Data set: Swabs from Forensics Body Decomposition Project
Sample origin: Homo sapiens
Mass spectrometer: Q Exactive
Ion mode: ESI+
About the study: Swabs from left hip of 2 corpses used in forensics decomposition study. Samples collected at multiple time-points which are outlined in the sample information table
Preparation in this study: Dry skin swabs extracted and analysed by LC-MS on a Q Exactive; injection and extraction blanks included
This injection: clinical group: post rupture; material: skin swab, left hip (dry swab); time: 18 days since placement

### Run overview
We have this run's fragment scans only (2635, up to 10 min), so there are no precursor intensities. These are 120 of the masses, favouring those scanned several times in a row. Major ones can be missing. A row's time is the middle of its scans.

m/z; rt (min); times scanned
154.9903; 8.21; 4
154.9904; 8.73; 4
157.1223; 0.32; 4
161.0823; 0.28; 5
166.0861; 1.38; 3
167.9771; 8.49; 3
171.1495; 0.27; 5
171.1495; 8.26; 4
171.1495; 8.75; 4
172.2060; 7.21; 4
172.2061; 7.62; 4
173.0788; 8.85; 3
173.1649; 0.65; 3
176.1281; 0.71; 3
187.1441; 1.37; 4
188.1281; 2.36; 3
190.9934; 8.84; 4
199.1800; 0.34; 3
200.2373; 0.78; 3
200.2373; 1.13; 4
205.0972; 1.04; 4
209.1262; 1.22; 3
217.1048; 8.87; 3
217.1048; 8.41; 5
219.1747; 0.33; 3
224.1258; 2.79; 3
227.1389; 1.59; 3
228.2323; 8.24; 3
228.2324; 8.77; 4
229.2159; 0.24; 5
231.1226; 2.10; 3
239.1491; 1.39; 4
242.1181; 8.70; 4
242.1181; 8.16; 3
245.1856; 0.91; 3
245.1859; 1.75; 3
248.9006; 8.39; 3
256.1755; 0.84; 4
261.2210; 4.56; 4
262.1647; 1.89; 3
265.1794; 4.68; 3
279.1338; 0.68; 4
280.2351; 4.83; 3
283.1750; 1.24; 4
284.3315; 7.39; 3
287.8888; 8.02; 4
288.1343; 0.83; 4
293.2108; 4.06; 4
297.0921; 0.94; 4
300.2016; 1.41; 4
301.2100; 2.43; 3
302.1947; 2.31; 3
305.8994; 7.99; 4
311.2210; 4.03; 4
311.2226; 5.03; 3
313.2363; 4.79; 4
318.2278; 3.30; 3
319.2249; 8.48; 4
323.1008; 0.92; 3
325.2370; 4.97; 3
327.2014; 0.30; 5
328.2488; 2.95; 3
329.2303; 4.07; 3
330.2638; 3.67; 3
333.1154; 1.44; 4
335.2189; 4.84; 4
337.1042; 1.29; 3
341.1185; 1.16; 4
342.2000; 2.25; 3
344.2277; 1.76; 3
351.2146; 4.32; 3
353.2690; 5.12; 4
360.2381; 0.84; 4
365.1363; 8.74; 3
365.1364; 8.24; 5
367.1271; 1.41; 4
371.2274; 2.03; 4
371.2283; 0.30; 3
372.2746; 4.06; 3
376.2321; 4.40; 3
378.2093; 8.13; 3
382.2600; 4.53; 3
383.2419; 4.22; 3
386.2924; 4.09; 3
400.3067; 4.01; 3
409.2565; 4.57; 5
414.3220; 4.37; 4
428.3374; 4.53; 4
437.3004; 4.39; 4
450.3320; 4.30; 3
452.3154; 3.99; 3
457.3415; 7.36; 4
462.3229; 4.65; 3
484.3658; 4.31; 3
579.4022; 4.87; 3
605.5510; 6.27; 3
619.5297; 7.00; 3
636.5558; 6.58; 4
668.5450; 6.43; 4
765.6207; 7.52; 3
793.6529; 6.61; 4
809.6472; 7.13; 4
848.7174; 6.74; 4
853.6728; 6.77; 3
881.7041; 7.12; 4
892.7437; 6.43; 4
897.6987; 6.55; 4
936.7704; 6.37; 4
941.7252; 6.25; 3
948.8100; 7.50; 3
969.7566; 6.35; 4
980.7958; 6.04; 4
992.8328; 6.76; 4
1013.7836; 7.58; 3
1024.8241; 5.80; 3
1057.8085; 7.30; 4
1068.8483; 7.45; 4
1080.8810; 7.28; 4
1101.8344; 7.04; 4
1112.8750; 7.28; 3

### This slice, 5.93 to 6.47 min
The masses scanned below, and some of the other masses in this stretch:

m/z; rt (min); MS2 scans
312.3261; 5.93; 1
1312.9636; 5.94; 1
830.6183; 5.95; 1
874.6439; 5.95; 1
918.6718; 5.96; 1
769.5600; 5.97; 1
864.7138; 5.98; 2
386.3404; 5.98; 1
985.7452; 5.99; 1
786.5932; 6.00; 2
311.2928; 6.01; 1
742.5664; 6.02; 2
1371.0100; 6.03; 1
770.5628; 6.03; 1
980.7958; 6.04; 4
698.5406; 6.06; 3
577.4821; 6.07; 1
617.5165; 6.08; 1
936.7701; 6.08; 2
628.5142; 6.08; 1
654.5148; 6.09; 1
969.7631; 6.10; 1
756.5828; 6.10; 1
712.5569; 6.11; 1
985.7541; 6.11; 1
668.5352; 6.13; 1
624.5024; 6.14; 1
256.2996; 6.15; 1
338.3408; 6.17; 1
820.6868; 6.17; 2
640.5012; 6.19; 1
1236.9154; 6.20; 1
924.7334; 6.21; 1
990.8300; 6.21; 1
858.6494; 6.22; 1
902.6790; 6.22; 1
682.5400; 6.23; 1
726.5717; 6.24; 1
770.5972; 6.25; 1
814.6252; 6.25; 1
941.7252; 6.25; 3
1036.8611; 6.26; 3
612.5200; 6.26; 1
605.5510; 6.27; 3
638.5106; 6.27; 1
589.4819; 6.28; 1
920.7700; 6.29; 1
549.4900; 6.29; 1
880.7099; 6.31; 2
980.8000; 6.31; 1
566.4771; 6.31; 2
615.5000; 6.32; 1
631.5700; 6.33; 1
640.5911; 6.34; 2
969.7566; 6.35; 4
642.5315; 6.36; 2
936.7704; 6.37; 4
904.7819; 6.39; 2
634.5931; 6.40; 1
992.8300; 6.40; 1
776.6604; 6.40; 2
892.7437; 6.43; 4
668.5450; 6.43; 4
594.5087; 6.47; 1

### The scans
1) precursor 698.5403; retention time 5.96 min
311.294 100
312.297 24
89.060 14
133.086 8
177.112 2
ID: [M+NH4]+ of C36H72O11; probably CCCCCCCCCCCCCCCCCC(=O)OCCOCCOCCOCCOCCOCCOCCOCCOCCO or a near isomer. Class: Fatty Acyls.
Fragment ions:
311.294 C20H39O2+
133.086 C6H13O3+
89.060 C4H9O2+

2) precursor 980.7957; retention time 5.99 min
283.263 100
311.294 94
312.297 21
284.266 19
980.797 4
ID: [M+NH4]+ of C54H106O13; a weak lead is CCCCCCCCCCCCCCCCCC(=O)OCCOCCOCCOCCOCCOCCOCCOCCOCCOCCOC(=O)CCCCCCCCCCCCCCC or something close to it. Class: Glycerolipids.
Fragment ions:
980.797 C54H110NO13+ precursor
311.294 C20H39O2+
283.263 C18H35O2+

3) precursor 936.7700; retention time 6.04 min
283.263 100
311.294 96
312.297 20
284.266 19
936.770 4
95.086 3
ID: [M+NH4]+ of C52H102O12; probably CCCCCCCCCCCCCCCCCC(=O)OCCOCCOCCOCCOCCOCCOCCOCCOCCOC(=O)CCCCCCCCCCCCCCC or a near isomer. Class: Glycerolipids.
Fragment ions:
936.770 C52H106NO12+ precursor
311.294 C20H39O2+
283.263 C18H35O2+

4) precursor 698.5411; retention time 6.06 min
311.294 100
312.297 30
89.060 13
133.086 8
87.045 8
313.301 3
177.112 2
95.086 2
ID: [M+NH4]+ of C36H72O11; probably CCCCCCCCCCCCCCCCCC(=O)OCCOCCOCCOCCOCCOCCOCCOCCOCCO or a near isomer. Class: Fatty Acyls.
Fragment ions:
311.294 C20H39O2+
133.086 C6H13O3+
89.060 C4H9O2+
87.045 C4H7O2+

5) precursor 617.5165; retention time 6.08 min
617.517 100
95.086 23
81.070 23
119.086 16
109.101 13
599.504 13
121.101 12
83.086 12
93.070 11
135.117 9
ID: Best ion formula, uncertain: C39H69O5+.
Fragment ions:
617.517 C39H69O5+ precursor
599.504 C39H67O4+ (H2O lost)
135.117 C10H15+
119.086 C9H11+
109.101 C8H13+
95.086 C7H11+
93.070 C7H9+
83.086 C6H11+
81.070 C6H9+

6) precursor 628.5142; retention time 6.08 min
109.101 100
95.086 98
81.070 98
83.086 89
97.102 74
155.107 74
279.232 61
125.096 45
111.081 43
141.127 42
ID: Low-mass fragments fit 125.096 C8H13O+, 111.081 C7H11O+, 109.101 C8H13+, 97.102 C7H13+, 95.086 C7H11+, 83.086 C6H11+, 81.070 C6H9+.

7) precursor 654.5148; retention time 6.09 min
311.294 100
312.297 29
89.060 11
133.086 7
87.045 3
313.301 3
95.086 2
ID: [M+NH4]+ of C34H68O10; probably CCCCCCCCCCCCCCCCCC(=O)OCCOCCOCCOCCOCCOCCOCCOCCO or a near isomer. Class: Fatty Acyls.
Fragment ions:
311.294 C20H39O2+

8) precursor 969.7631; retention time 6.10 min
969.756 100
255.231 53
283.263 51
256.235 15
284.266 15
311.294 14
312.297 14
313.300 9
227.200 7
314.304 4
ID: No annotation.

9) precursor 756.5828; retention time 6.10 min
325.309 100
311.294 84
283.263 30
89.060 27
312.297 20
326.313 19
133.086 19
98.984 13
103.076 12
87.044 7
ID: Formula candidates: C39H82NO12+ 0.37. Low-mass fragments fit 133.086 C6H13O3+, 103.076 C5H11O2+, 89.060 C4H9O2+, 87.044 C4H7O2+. Commonly read as 133.086 (polyethylene glycol unit), 89.060 (polyethylene glycol unit), though other structures fit.

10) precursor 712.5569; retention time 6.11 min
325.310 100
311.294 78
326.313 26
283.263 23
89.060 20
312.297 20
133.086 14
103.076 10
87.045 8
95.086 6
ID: Best ion formula, uncertain: C37H78NO11+.
Candidates for C37H74O11 [M+NH4]+, with the chance of each:
CCCCCCCCCCCCCCCCCCC(=O)OCCOCCOCCOCCOCCOCCOCCOCCOCCO: 0.44
something else: 0.56
Fragment ions:
325.310 C21H41O2+
311.294 C20H39O2+
283.263 C18H35O2+
103.076 C5H11O2+
95.086 C7H11+
87.045 C4H7O2+

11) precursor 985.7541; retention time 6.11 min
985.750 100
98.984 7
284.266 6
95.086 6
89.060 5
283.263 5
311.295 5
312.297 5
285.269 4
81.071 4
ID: Comes out with scan 2, and together they fit one molecule, C54H106O13, as [M+NH4]+ there and [M+Na]+ here. So this ion is probably C54H106NaO13+.

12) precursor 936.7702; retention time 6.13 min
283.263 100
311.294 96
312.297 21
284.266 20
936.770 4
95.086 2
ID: [M+NH4]+ of C52H102O12; probably CCCCCCCCCCCCCCCCCC(=O)OCCOCCOCCOCCOCCOCCOCCOCCOCCOC(=O)CCCCCCCCCCCCCCC or a near isomer. Class: Glycerolipids.
Fragment ions:
936.770 C52H106NO12+ precursor
311.294 C20H39O2+
283.263 C18H35O2+

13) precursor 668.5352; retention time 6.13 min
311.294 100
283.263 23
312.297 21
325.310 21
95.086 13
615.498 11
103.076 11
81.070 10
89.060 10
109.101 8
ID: Formula candidates: C41H70N3O4+ 0.21. Low-mass fragments fit 109.101 C8H13+, 103.076 C5H11O2+, 95.086 C7H11+, 89.060 C4H9O2+, 81.070 C6H9+.

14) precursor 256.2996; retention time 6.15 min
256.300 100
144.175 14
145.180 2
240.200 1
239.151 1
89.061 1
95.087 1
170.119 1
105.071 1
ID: Best ion formula, uncertain: C17H38N+.
Fragment ions:
256.300 C17H38N+ precursor
144.175 C9H22N+

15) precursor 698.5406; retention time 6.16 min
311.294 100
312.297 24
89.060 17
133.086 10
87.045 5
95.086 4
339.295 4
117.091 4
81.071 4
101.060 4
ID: [M+NH4]+ of C36H72O11; probably CCCCCCCCCCCCCCCCCC(=O)OCCOCCOCCOCCOCCOCCOCCOCCOCCO or a near isomer. Class: Fatty Acyls.
Fragment ions:
311.294 C20H39O2+
133.086 C6H13O3+
117.091 C6H13O2+
95.086 C7H11+
89.060 C4H9O2+
87.045 C4H7O2+

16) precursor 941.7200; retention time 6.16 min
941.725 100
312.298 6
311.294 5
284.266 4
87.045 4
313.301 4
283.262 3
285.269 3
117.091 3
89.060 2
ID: Best ion formula, uncertain: C52H102NaO12+.

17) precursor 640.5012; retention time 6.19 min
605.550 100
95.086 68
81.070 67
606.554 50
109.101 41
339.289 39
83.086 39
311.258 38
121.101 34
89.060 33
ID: Low-mass fragments fit 109.101 C8H13+, 95.086 C7H11+, 89.060 C4H9O2+, 83.086 C6H11+, 81.070 C6H9+. Commonly read as 89.060 (polyethylene glycol unit), though other structures fit.

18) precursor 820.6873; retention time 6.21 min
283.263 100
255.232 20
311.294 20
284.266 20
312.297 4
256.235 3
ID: [M+NH4]+ of C46H90O10; a weak lead is CCCCCCCCCCCCCCCC(=O)OCCOCCOCCOCCOCCOCCOCCOC(=O)CCCCCCCCCCCCCCC or something close to it.
Fragment ions:
311.294 C20H39O2+
283.263 C18H35O2+
255.232 C16H31O2+

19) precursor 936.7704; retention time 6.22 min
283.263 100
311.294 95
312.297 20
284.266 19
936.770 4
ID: [M+NH4]+ of C52H102O12; probably CCCCCCCCCCCCCCCCCC(=O)OCCOCCOCCOCCOCCOCCOCCOCCOCCOC(=O)CCCCCCCCCCCCCCC or a near isomer. Class: Glycerolipids.
Fragment ions:
936.770 C52H106NO12+ precursor
311.294 C20H39O2+
283.263 C18H35O2+

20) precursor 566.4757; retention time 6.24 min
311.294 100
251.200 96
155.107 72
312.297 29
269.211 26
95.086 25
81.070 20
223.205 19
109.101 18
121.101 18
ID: Formula candidates: C34H64NO5+ 0.55. If C34H64NO5+: fragment formulas: 311.294 C20H39O2+, 269.211 C16H29O3+, 251.200 C16H27O2+, 223.205 C15H27O+, 155.107 C9H15O2+, 109.101 C8H13+, 95.086 C7H11+, 81.070 C6H9+.

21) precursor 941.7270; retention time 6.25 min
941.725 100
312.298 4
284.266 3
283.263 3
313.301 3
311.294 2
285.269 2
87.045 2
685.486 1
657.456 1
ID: Best ion formula, uncertain: C52H102NaO12+.

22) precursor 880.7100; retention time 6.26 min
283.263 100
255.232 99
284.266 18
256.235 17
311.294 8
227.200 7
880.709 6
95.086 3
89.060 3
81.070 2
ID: [M+NH4]+ of C48H94O12; a weak lead is CCCCCCCCCCCCCCCCCC(=O)OCCOCCOCCOCCOCCOCCOCCOCCOCCOC(=O)CCCCCCCCCCC or something close to it.
Fragment ions:
880.709 C48H98NO12+ precursor
311.294 C20H39O2+
283.263 C18H35O2+
255.232 C16H31O2+
227.200 C14H27O2+

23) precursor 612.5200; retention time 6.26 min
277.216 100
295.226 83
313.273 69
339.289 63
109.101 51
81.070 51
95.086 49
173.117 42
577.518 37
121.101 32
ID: Ion C36H70NO6+, likely [M+NH4]+ of C36H66O6; structure open.
Fragment ions:
339.289 C21H39O3+
295.226 C18H31O3+
277.216 C18H29O2+
173.117 C9H17O3+
109.101 C8H13+
95.086 C7H11+
81.070 C6H9+

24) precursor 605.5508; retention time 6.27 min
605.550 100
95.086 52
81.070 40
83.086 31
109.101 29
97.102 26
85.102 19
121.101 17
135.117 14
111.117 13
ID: Composition C39H73O4+; not identified further. Class: Glycerolipids.
Fragment ions:
605.550 C39H73O4+ precursor
135.117 C10H15+
111.117 C8H15+
109.101 C8H13+
97.102 C7H13+
95.086 C7H11+
85.102 C6H13+
83.086 C6H11+
81.070 C6H9+

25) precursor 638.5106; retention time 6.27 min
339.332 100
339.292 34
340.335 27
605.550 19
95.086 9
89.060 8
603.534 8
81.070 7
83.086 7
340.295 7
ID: Low-mass fragments fit 95.086 C7H11+, 89.060 C4H9O2+, 83.086 C6H11+, 81.070 C6H9+.

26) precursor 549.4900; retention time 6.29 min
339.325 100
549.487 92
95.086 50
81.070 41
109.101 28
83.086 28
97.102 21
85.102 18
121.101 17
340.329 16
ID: Best ion formula, uncertain: C35H65O4+. A better scan would help confirm this.
Fragment ions:
549.487 C35H65O4+ precursor
339.325 C22H43O2+
109.101 C8H13+
97.102 C7H13+
95.086 C7H11+
85.102 C6H13+
83.086 C6H11+
81.070 C6H9+

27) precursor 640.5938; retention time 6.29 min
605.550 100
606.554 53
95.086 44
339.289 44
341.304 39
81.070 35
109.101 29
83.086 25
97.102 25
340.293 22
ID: Low-mass fragments fit 109.101 C8H13+, 97.102 C7H13+, 95.086 C7H11+, 83.086 C6H11+, 81.070 C6H9+.

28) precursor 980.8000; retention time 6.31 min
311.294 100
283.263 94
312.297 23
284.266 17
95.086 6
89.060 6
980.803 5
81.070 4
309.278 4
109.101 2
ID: [M+NH4]+ of C54H106O13; a weak lead is CCCCCCCCCCCCCCCCCC(=O)OCCOCCOCCOCCOCCOCCOCCOCCOCCOCCOC(=O)CCCCCCCCCCCCCCC or something close to it. Class: Glycerolipids.
Fragment ions:
980.803 C54H110NO13+ precursor
311.294 C20H39O2+
283.263 C18H35O2+
95.086 C7H11+

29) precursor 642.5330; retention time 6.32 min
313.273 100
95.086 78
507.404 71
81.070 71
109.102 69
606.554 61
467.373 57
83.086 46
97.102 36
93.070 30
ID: Best ion formula, uncertain: C37H72NO7+.
Fragment ions:
467.373 C28H51O5+
313.273 C19H37O3+
109.102 C8H13+
97.102 C7H13+
95.086 C7H11+
93.070 C7H9+
83.086 C6H11+
81.070 C6H9+

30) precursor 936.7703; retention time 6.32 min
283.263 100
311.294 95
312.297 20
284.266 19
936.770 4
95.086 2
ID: [M+NH4]+ of C52H102O12; probably CCCCCCCCCCCCCCCCCC(=O)OCCOCCOCCOCCOCCOCCOCCOCCOCCOC(=O)CCCCCCCCCCCCCCC or a near isomer. Class: Glycerolipids.
Fragment ions:
936.770 C52H106NO12+ precursor
311.294 C20H39O2+
283.263 C18H35O2+

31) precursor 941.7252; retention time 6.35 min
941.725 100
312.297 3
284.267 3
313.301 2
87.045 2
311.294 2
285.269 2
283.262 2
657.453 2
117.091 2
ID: Best ion formula, uncertain: C52H102NaO12+.

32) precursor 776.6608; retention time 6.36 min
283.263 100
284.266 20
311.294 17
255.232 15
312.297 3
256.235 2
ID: Best ion formula, uncertain: C44H90NO9+.
Candidates for C44H86O9 [M+NH4]+, with the chance of each:
CCCCCCCCCCCCCCCC(=O)OCCOCCOCCOCCOCCOCCOC(=O)CCCCCCCCCCCCCCC: 0.45
something else: 0.55
Fragment ions:
311.294 C20H39O2+
283.263 C18H35O2+
255.232 C16H31O2+

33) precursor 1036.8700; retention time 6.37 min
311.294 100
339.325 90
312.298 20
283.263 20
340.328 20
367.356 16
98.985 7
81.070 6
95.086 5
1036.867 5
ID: Low-mass fragments fit 95.086 C7H11+, 81.070 C6H9+.

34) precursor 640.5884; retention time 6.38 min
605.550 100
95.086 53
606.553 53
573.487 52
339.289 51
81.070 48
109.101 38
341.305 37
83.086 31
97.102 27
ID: Lipid: DG 18:0_18:1 (C39H74O5, [M+NH4]+).
Fragment ions:
605.550 C39H73O4+ (H2O + NH3 lost)
341.305 C21H41O3+
339.289 C21H39O3+
109.101 C8H13+
97.102 C7H13+
95.086 C7H11+
83.086 C6H11+
81.070 C6H9+

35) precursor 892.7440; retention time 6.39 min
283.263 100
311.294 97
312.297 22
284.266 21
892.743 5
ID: [M+NH4]+ of C50H98O11; probably CCCCCCCCCCCCCCCCCC(=O)OCCOCCOCCOCCOCCOCCOCCOCCOC(=O)CCCCCCCCCCCCCCC or a near isomer. Class: Glycerolipids.
Fragment ions:
892.743 C50H102NO11+ precursor
311.294 C20H39O2+
283.263 C18H35O2+

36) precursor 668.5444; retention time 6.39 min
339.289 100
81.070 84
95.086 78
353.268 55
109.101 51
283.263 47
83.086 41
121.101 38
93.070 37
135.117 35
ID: Best ion formula, uncertain: C39H74NO7+.
Fragment ions:
353.268 C21H37O4+
339.289 C21H39O3+
283.263 C18H35O2+
135.117 C10H15+
109.101 C8H13+
95.086 C7H11+
93.070 C7H9+
83.086 C6H11+
81.070 C6H9+

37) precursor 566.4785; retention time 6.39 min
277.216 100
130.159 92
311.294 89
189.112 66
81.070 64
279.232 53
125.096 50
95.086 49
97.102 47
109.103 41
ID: Formula candidates: C34H64NO5+ 0.61. If C34H64NO5+: fragments: 311.294 C20H39O2+, 279.232 C18H31O2+, 277.216 C18H29O2+, 189.112 C9H17O4+, 125.096 C8H13O+, 97.102 C7H13+, 95.086 C7H11+, 81.070 C6H9+.

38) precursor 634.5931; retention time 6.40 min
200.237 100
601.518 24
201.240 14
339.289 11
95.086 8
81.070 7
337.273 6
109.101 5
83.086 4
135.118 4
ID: Formula candidates: C44H76NO+ 0.15. Low-mass fragments fit 95.086 C7H11+, 81.070 C6H9+.

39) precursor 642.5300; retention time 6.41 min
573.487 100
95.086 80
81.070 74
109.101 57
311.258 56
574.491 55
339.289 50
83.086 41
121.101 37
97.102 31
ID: Best ion formula, uncertain: C37H72NO7+.
Fragment ions:
339.289 C21H39O3+
311.258 C19H35O3+
109.101 C8H13+
97.102 C7H13+
95.086 C7H11+
83.086 C6H11+
81.070 C6H9+

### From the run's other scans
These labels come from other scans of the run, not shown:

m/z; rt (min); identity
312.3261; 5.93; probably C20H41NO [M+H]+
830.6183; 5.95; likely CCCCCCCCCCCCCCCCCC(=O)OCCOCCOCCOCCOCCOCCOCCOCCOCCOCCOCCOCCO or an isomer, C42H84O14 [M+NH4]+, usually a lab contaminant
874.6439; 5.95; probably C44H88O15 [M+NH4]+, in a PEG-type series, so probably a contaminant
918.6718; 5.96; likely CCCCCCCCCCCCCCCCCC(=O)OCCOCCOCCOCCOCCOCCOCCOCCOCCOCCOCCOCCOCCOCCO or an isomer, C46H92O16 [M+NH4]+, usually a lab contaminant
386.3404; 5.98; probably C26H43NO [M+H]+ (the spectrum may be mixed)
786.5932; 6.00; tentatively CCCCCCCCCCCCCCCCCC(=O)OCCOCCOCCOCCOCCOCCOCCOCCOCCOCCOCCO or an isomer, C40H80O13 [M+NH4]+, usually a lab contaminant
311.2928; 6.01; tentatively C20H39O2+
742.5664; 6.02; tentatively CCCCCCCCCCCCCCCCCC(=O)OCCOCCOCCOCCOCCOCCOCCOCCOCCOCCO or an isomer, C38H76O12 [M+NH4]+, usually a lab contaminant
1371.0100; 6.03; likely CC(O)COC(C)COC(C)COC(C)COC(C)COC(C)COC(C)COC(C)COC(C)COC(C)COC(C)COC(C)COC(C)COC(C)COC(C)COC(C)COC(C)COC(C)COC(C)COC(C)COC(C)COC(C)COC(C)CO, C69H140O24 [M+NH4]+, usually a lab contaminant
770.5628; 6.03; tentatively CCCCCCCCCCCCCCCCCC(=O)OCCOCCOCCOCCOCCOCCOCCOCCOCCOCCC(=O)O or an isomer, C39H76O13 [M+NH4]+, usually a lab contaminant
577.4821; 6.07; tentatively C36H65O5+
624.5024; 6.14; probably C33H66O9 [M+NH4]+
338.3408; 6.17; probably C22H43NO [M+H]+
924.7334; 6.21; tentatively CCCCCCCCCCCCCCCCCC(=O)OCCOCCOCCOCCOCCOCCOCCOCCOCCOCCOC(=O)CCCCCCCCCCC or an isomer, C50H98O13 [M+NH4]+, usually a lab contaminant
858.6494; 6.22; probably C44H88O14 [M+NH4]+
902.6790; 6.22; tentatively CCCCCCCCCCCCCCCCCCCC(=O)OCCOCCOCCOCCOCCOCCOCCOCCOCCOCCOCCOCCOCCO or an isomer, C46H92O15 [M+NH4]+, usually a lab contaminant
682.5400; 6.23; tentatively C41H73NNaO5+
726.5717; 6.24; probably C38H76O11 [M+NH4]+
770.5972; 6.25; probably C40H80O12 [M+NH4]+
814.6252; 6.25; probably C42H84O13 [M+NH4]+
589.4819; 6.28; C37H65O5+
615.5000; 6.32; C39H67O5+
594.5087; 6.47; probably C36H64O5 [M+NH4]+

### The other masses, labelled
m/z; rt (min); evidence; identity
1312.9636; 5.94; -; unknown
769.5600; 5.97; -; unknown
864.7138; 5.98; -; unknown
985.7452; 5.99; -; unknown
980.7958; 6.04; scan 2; tentatively CCCCCCCCCCCCCCCCCC(=O)OCCOCCOCCOCCOCCOCCOCCOCCOCCOCCOC(=O)CCCCCCCCCCCCCCC or an isomer, C54H106O13 [M+NH4]+, usually a lab contaminant
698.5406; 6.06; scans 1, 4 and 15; likely CCCCCCCCCCCCCCCCCC(=O)OCCOCCOCCOCCOCCOCCOCCOCCOCCO or an isomer, C36H72O11 [M+NH4]+, usually a lab contaminant
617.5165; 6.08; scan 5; tentatively C39H69O5+
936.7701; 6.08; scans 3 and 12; likely CCCCCCCCCCCCCCCCCC(=O)OCCOCCOCCOCCOCCOCCOCCOCCOCCOC(=O)CCCCCCCCCCCCCCC or an isomer, C52H102O12 [M+NH4]+, usually a lab contaminant
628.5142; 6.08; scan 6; unknown
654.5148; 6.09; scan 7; likely CCCCCCCCCCCCCCCCCC(=O)OCCOCCOCCOCCOCCOCCOCCOCCO or an isomer, C34H68O10 [M+NH4]+, usually a lab contaminant
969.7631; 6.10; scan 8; unknown
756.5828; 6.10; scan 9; unknown
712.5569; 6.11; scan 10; tentatively C37H78NO11+
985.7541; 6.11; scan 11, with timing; probably [M+Na]+ of the molecule that gives 980.7958 (C54H106O13), usually a lab contaminant
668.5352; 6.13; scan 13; unknown
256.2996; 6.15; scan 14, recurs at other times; tentatively C17H38N+ (perhaps background, or a peak's tail)
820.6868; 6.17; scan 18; tentatively CCCCCCCCCCCCCCCC(=O)OCCOCCOCCOCCOCCOCCOCCOC(=O)CCCCCCCCCCCCCCC or an isomer, C46H90O10 [M+NH4]+, usually a lab contaminant
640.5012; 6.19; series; probably a PEG-type polymer or detergent, in a series with steps of C2H4O
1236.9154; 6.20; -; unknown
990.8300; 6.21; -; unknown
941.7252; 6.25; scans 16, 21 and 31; tentatively C52H102NaO12+
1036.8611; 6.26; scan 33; unknown
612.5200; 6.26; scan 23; probably C36H66O6 [M+NH4]+
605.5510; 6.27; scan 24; C39H73O4+
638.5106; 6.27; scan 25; unknown
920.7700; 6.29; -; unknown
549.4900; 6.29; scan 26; tentatively C35H65O4+
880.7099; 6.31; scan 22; tentatively CCCCCCCCCCCCCCCCCC(=O)OCCOCCOCCOCCOCCOCCOCCOCCOCCOC(=O)CCCCCCCCCCC or an isomer, C48H94O12 [M+NH4]+, usually a lab contaminant
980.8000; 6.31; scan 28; tentatively CCCCCCCCCCCCCCCCCC(=O)OCCOCCOCCOCCOCCOCCOCCOCCOCCOCCOC(=O)CCCCCCCCCCCCCCC or an isomer, C54H106O13 [M+NH4]+, usually a lab contaminant
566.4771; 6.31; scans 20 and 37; unknown
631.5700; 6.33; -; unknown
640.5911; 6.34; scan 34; DG 18:0_18:1, C39H74O5 [M+NH4]+
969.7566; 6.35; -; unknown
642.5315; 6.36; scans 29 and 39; tentatively C37H72NO7+
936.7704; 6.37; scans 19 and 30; likely CCCCCCCCCCCCCCCCCC(=O)OCCOCCOCCOCCOCCOCCOCCOCCOCCOC(=O)CCCCCCCCCCCCCCC or an isomer, C52H102O12 [M+NH4]+, usually a lab contaminant
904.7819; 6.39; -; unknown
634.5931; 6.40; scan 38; unknown
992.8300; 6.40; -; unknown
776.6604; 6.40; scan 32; tentatively C44H90NO9+
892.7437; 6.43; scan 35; likely CCCCCCCCCCCCCCCCCC(=O)OCCOCCOCCOCCOCCOCCOCCOCCOC(=O)CCCCCCCCCCCCCCC or an isomer, C50H98O11 [M+NH4]+, usually a lab contaminant
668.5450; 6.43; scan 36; tentatively C39H74NO7+

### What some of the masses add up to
- At 6.04 min, 2 masses probably come from one molecule, tentatively CCCCCCCCCCCCCCCCCC(=O)OCCOCCOCCOCCOCCOCCOCCOCCOCCOCCOC(=O)CCCCCCCCCCCCCCC or an isomer (C54H106O13), usually a lab contaminant: 980.7958 [M+NH4]+ and 985.7541 [M+Na]+.